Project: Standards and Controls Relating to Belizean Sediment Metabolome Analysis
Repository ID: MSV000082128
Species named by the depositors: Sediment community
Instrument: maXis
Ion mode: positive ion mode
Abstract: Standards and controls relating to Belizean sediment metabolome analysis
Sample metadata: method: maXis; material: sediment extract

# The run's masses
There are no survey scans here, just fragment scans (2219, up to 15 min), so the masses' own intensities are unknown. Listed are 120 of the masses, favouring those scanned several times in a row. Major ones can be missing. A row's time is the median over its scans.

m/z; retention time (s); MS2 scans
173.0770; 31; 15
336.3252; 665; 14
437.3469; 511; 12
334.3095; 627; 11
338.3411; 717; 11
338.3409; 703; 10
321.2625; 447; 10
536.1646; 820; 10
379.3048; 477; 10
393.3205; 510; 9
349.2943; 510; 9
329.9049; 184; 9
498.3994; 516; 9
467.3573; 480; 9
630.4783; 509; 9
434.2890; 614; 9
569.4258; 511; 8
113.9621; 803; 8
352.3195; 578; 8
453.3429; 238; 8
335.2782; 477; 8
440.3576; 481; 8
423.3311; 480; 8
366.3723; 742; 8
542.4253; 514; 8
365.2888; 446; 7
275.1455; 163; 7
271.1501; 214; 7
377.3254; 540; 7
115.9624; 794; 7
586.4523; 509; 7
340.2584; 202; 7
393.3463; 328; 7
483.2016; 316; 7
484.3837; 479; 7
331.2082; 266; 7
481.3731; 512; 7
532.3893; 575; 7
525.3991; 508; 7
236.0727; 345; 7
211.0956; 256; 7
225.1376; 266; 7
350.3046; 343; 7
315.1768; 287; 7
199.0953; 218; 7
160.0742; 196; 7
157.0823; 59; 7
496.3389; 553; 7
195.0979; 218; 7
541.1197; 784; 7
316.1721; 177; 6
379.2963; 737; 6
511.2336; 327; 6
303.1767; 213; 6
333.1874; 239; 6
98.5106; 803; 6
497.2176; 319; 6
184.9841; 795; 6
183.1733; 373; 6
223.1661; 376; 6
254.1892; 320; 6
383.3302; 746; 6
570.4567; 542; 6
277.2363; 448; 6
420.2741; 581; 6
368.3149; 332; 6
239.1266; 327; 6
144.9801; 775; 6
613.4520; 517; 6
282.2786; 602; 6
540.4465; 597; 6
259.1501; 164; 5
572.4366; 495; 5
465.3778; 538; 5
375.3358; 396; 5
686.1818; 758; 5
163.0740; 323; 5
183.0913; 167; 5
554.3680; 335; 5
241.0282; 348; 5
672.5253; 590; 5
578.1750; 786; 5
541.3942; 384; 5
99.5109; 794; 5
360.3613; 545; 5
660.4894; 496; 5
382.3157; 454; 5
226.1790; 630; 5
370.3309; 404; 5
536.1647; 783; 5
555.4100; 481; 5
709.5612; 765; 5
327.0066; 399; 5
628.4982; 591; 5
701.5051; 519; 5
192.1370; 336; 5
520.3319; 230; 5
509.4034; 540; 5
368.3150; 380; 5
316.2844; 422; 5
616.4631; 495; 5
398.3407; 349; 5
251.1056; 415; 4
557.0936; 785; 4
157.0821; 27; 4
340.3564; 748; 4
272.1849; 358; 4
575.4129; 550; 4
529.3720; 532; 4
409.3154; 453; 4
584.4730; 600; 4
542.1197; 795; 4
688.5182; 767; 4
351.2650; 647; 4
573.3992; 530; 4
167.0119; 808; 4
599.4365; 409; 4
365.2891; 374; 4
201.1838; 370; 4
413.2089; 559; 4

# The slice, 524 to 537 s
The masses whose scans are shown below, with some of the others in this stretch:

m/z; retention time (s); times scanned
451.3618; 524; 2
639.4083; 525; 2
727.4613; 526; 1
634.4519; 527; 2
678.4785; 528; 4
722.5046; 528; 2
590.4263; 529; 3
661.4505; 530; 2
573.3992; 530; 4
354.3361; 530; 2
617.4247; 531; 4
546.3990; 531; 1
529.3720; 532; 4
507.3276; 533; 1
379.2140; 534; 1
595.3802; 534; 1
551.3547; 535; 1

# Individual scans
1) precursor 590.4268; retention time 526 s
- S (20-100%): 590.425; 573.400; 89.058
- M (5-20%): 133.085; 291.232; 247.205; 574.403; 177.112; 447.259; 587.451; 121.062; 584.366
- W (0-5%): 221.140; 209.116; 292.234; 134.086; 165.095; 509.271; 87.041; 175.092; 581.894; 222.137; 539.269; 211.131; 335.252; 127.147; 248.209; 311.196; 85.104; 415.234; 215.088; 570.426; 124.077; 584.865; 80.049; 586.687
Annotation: Small ions: 127.147 C9H19+, 80.049 C5H6N+. No confident formula. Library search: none.

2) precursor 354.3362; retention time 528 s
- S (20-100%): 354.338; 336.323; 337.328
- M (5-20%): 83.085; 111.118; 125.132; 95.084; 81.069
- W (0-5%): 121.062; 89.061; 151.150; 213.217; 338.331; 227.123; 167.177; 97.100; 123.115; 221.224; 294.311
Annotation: Losses from the precursor: H2O to 336.323. Small ions: 83.085 C6H11+. No confident formula. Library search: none.

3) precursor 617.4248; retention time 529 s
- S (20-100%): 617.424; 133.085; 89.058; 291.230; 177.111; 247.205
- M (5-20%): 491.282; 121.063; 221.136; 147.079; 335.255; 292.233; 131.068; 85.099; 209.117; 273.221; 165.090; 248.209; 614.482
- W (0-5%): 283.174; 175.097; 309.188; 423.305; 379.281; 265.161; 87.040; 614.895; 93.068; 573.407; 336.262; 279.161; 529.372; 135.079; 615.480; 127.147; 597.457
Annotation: Likely Nonoxynol-9, CCCCCCCCCc1ccc(OCCOCCOCCOCCOCCOCCOCCOCCOCCO)cc1 or a close isomer (C33H60O10, [M+H]+). Confidence 0.88.
Fragment ions: m/z 121.063 C8H9O+ | m/z 127.147 C9H19+ | m/z 133.085 C6H13O3+ | m/z 135.079 C9H11O+ | m/z 147.079 C10H11O+ | m/z 165.090 C10H13O2+ | m/z 177.111 C8H17O4+ | m/z 221.136 C10H21O5+ | m/z 247.205 C17H27O+ | m/z 283.174 C12H27O7+ | m/z 291.230 C19H31O2+ | m/z 309.188 C14H29O7+ | m/z 335.255 C21H35O3+ | m/z 379.281 C23H39O4+ | m/z 491.282 C24H43O10+ | m/z 617.424 precursor
Possible structures for C33H60O10 [M+H]+ (probability): Nonoxynol-9, CCCCCCCCCc1ccc(OCCOCCOCCOCCOCCOCCOCCOCCOCCO)cc1: 37% | CCC(C)CC(C)(CC)c1ccc(OCCOCCOCCOCCOCCOCCOCCOCCOCCO)cc1: 13% | CCC(C)CCC(CC)c1ccc(OCCOCCOCCOCCOCCOCCOCCOCCOCCO)cc1: 9% | CCCCCCC(C)(C)c1ccc(OCCOCCOCCOCCOCCOCCOCCOCCOCCO)cc1: 6% | not listed: 35%

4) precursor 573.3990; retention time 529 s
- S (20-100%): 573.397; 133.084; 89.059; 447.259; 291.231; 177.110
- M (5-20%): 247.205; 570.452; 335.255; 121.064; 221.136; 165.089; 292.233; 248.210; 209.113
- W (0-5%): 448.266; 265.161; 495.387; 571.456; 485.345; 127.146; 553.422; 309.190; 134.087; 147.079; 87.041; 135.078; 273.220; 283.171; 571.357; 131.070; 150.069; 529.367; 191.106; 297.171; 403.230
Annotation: Best ion formula, uncertain: C31H57O9+. This ion alone may not settle the call. Confidence 0.77.
Fragment ions: m/z 121.064 C8H9O+ | m/z 147.079 C10H11O+ | m/z 191.106 C12H15O2+ | m/z 273.220 C19H29O+ | m/z 291.231 C19H31O2+ | m/z 335.255 C21H35O3+ | m/z 403.230 C20H35O8+ | m/z 485.345 C27H49O7+ (loss of C4H8O2) | m/z 573.397 precursor

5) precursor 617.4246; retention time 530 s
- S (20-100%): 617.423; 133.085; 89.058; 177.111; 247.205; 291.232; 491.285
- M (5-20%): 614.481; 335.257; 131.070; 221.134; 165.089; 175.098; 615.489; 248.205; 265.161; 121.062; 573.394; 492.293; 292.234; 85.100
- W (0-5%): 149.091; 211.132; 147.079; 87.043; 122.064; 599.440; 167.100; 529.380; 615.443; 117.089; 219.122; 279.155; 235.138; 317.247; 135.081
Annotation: Composition C33H61O10+; not identified further. This scan alone may not settle the call.

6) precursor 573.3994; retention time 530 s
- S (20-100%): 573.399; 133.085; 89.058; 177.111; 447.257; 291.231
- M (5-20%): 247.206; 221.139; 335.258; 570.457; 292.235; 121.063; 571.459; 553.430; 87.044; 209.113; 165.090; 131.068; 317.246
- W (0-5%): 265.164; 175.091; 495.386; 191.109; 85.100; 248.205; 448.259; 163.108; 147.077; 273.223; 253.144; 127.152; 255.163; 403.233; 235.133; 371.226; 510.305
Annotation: Small ions: 133.085 C6H13O3+, 89.058 C4H9O2+, 87.044 C4H7O2+, 85.100 C6H13+. No confident formula. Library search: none.

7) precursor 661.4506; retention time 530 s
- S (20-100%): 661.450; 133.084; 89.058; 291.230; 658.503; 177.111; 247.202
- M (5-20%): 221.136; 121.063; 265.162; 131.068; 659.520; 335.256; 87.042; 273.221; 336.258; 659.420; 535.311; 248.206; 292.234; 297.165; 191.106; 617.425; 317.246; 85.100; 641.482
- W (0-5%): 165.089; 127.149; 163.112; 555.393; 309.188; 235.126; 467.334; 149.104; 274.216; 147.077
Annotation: Best ion formula, uncertain: C35H65O11+. This ion alone may not settle the call.

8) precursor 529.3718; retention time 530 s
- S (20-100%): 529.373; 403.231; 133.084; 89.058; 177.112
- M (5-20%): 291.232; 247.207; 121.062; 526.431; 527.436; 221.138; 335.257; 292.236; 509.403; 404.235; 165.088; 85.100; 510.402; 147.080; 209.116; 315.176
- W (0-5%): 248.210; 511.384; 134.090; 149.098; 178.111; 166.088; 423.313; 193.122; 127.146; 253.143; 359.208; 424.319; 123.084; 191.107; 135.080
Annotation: Best ion formula, uncertain: C29H53O8+. This scan alone may not settle the call.

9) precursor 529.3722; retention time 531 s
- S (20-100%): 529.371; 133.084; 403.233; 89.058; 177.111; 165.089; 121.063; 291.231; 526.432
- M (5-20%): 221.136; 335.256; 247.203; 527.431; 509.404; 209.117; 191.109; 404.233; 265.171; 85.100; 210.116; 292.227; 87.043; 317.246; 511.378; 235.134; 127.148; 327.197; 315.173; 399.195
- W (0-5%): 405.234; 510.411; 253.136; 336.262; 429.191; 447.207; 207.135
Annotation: Likely formula C29H52O8 ([M+H]+, ion C29H53O8+). This scan alone may not settle the call. Confidence 0.72.
Fragment ions: m/z 85.100 C6H13+ | m/z 87.043 C4H7O2+ | m/z 121.063 C8H9O+ | m/z 127.148 C9H19+ | m/z 165.089 C10H13O2+ | m/z 291.231 C19H31O2+ | m/z 335.256 C21H35O3+ | m/z 529.371 precursor
Possible structures for C29H52O8 [M+H]+ (probability): CCCCCCCCCc1ccc(OCCOCCOCCOCCOCCOCCOCCO)cc1: 23% | CC(C)CCCCCCc1ccc(OCCOCCOCCOCCOCCOCCOCCO)cc1: 5% | CCCCCCCCCc1ccc(C(O)COCCOCCOCCOCCOCCOCCO)cc1: 4% | CCCCCCCCCc1ccccc1OCCOCCOCCOCCOCCOCCOCCO: 3% | CCCCCCC(C)(C)c1ccc(OCCOCCOCCOCCOCCOCCOCCO)cc1: 3% | not listed: 62%

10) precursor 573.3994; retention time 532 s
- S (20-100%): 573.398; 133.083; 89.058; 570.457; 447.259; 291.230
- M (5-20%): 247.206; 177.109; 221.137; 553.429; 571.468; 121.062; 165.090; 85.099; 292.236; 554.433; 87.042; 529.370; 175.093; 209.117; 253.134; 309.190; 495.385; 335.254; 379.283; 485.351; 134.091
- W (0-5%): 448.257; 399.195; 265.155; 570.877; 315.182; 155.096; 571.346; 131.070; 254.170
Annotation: Best ion formula, uncertain: C31H57O9+. This ion alone may not settle the call. Much of the strong signal is not assigned to this ion.

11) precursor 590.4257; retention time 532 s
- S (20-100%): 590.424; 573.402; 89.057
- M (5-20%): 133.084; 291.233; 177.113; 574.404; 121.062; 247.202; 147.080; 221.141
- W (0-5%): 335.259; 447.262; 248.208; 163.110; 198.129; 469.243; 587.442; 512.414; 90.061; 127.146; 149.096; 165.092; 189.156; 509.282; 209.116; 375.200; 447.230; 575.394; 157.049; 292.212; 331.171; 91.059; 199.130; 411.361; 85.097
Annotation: Best ion formula, uncertain: C31H60NO9+. This ion alone may not settle the call.

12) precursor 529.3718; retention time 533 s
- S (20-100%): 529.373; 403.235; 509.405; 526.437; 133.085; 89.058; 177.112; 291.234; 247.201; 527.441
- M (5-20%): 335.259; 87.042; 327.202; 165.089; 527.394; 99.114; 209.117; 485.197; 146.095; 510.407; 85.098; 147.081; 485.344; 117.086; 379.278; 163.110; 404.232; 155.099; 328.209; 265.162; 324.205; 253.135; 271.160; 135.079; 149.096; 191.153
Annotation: Best ion formula, uncertain: C29H53O8+.

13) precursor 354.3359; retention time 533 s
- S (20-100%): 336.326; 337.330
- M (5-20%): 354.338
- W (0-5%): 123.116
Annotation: Composition C22H44NO2+; not identified further.

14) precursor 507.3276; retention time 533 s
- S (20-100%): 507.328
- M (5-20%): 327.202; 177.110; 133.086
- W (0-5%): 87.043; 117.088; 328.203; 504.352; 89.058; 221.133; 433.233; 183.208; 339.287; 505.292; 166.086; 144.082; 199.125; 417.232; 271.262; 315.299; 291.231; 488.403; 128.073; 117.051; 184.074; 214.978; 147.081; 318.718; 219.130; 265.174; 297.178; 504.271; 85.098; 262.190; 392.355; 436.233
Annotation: Small ions: 166.086 C9H12NO2+, 87.043 C4H7O2+. No confident formula. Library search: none.

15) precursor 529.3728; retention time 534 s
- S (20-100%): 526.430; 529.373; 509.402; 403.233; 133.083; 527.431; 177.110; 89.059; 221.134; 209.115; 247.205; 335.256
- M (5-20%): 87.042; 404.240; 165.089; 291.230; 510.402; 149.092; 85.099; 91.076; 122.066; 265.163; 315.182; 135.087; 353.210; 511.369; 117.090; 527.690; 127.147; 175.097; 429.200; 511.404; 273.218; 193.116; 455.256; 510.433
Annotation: Small ions: 127.147 C9H19+, 117.090 C6H13O2+, 89.059 C4H9O2+. No confident formula. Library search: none.

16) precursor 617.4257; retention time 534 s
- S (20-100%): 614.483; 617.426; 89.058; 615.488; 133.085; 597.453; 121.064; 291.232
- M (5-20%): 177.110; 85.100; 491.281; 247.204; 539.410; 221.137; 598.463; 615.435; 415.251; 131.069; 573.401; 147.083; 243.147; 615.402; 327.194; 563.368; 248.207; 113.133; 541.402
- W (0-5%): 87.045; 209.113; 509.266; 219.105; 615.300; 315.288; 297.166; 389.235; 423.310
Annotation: Small ions: 121.064 C8H9O+, 85.100 C6H13+. No confident formula. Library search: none.

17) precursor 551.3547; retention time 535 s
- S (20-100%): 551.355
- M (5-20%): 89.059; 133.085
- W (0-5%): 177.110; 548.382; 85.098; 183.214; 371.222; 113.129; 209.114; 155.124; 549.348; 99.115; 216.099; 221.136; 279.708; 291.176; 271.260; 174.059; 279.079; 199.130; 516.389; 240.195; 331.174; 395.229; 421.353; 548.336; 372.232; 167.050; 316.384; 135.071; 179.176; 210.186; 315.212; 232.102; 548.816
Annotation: Elutes with scan 9, and together they fit one molecule, C29H52O8, as [M+H]+ there and [M+Na]+ here. So this ion is probably C29H52NaO8+.
Fragment ions: m/z 99.115 C7H15+ | m/z 199.130 C9H20NaO3+ | m/z 209.114 C10H18NaO3+ | m/z 271.260 C17H35O2+ | m/z 315.212 C15H32NaO5+

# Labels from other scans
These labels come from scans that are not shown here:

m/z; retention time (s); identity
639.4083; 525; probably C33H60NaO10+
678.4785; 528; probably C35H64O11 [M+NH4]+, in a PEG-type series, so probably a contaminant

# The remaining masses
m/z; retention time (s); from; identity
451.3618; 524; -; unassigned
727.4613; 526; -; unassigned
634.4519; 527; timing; probably [M+NH4]+ of the molecule that gives 617.4247 (likely Nonoxynol-9 or an isomer), usually a lab contaminant
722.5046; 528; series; likely an ethoxylated polymer, one of a series with steps of C2H4O
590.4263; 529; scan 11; tentatively C31H60NO9+, in a PEG-type series, so probably a contaminant
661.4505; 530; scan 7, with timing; probably [M+H]+ of the molecule that gives 678.4785 (C35H64O11), in a PEG-type series, so probably a contaminant
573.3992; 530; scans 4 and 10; tentatively C31H57O9+
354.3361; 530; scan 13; probably C22H44NO2+
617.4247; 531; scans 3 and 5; likely Nonoxynol-9 or an isomer, C33H60O10 [M+H]+, usually a lab contaminant
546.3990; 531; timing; probably [M+NH4]+ of the molecule that gives 529.3720 (C29H52O8)
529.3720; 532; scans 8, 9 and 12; probably C29H52O8 [M+H]+
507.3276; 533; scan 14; unassigned
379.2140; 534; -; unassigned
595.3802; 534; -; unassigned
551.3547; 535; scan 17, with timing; probably [M+Na]+ of the molecule that gives 529.3720 (C29H52O8)

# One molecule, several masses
- At 528 s, 2 masses probably come from one molecule, C35H64O11, in a PEG-type series, so probably a contaminant: 678.4785 [M+NH4]+ and 661.4505 [M+H]+.
- At 531 s, 2 masses probably come from one molecule, likely Nonoxynol-9 or an isomer (C33H60O10), usually a lab contaminant: 617.4247 [M+H]+ and 634.4519 [M+NH4]+.
- At 532 s, 3 masses probably come from one molecule, C29H52O8: 529.3720 [M+H]+, 551.3547 [M+Na]+ and 546.3990 [M+NH4]+.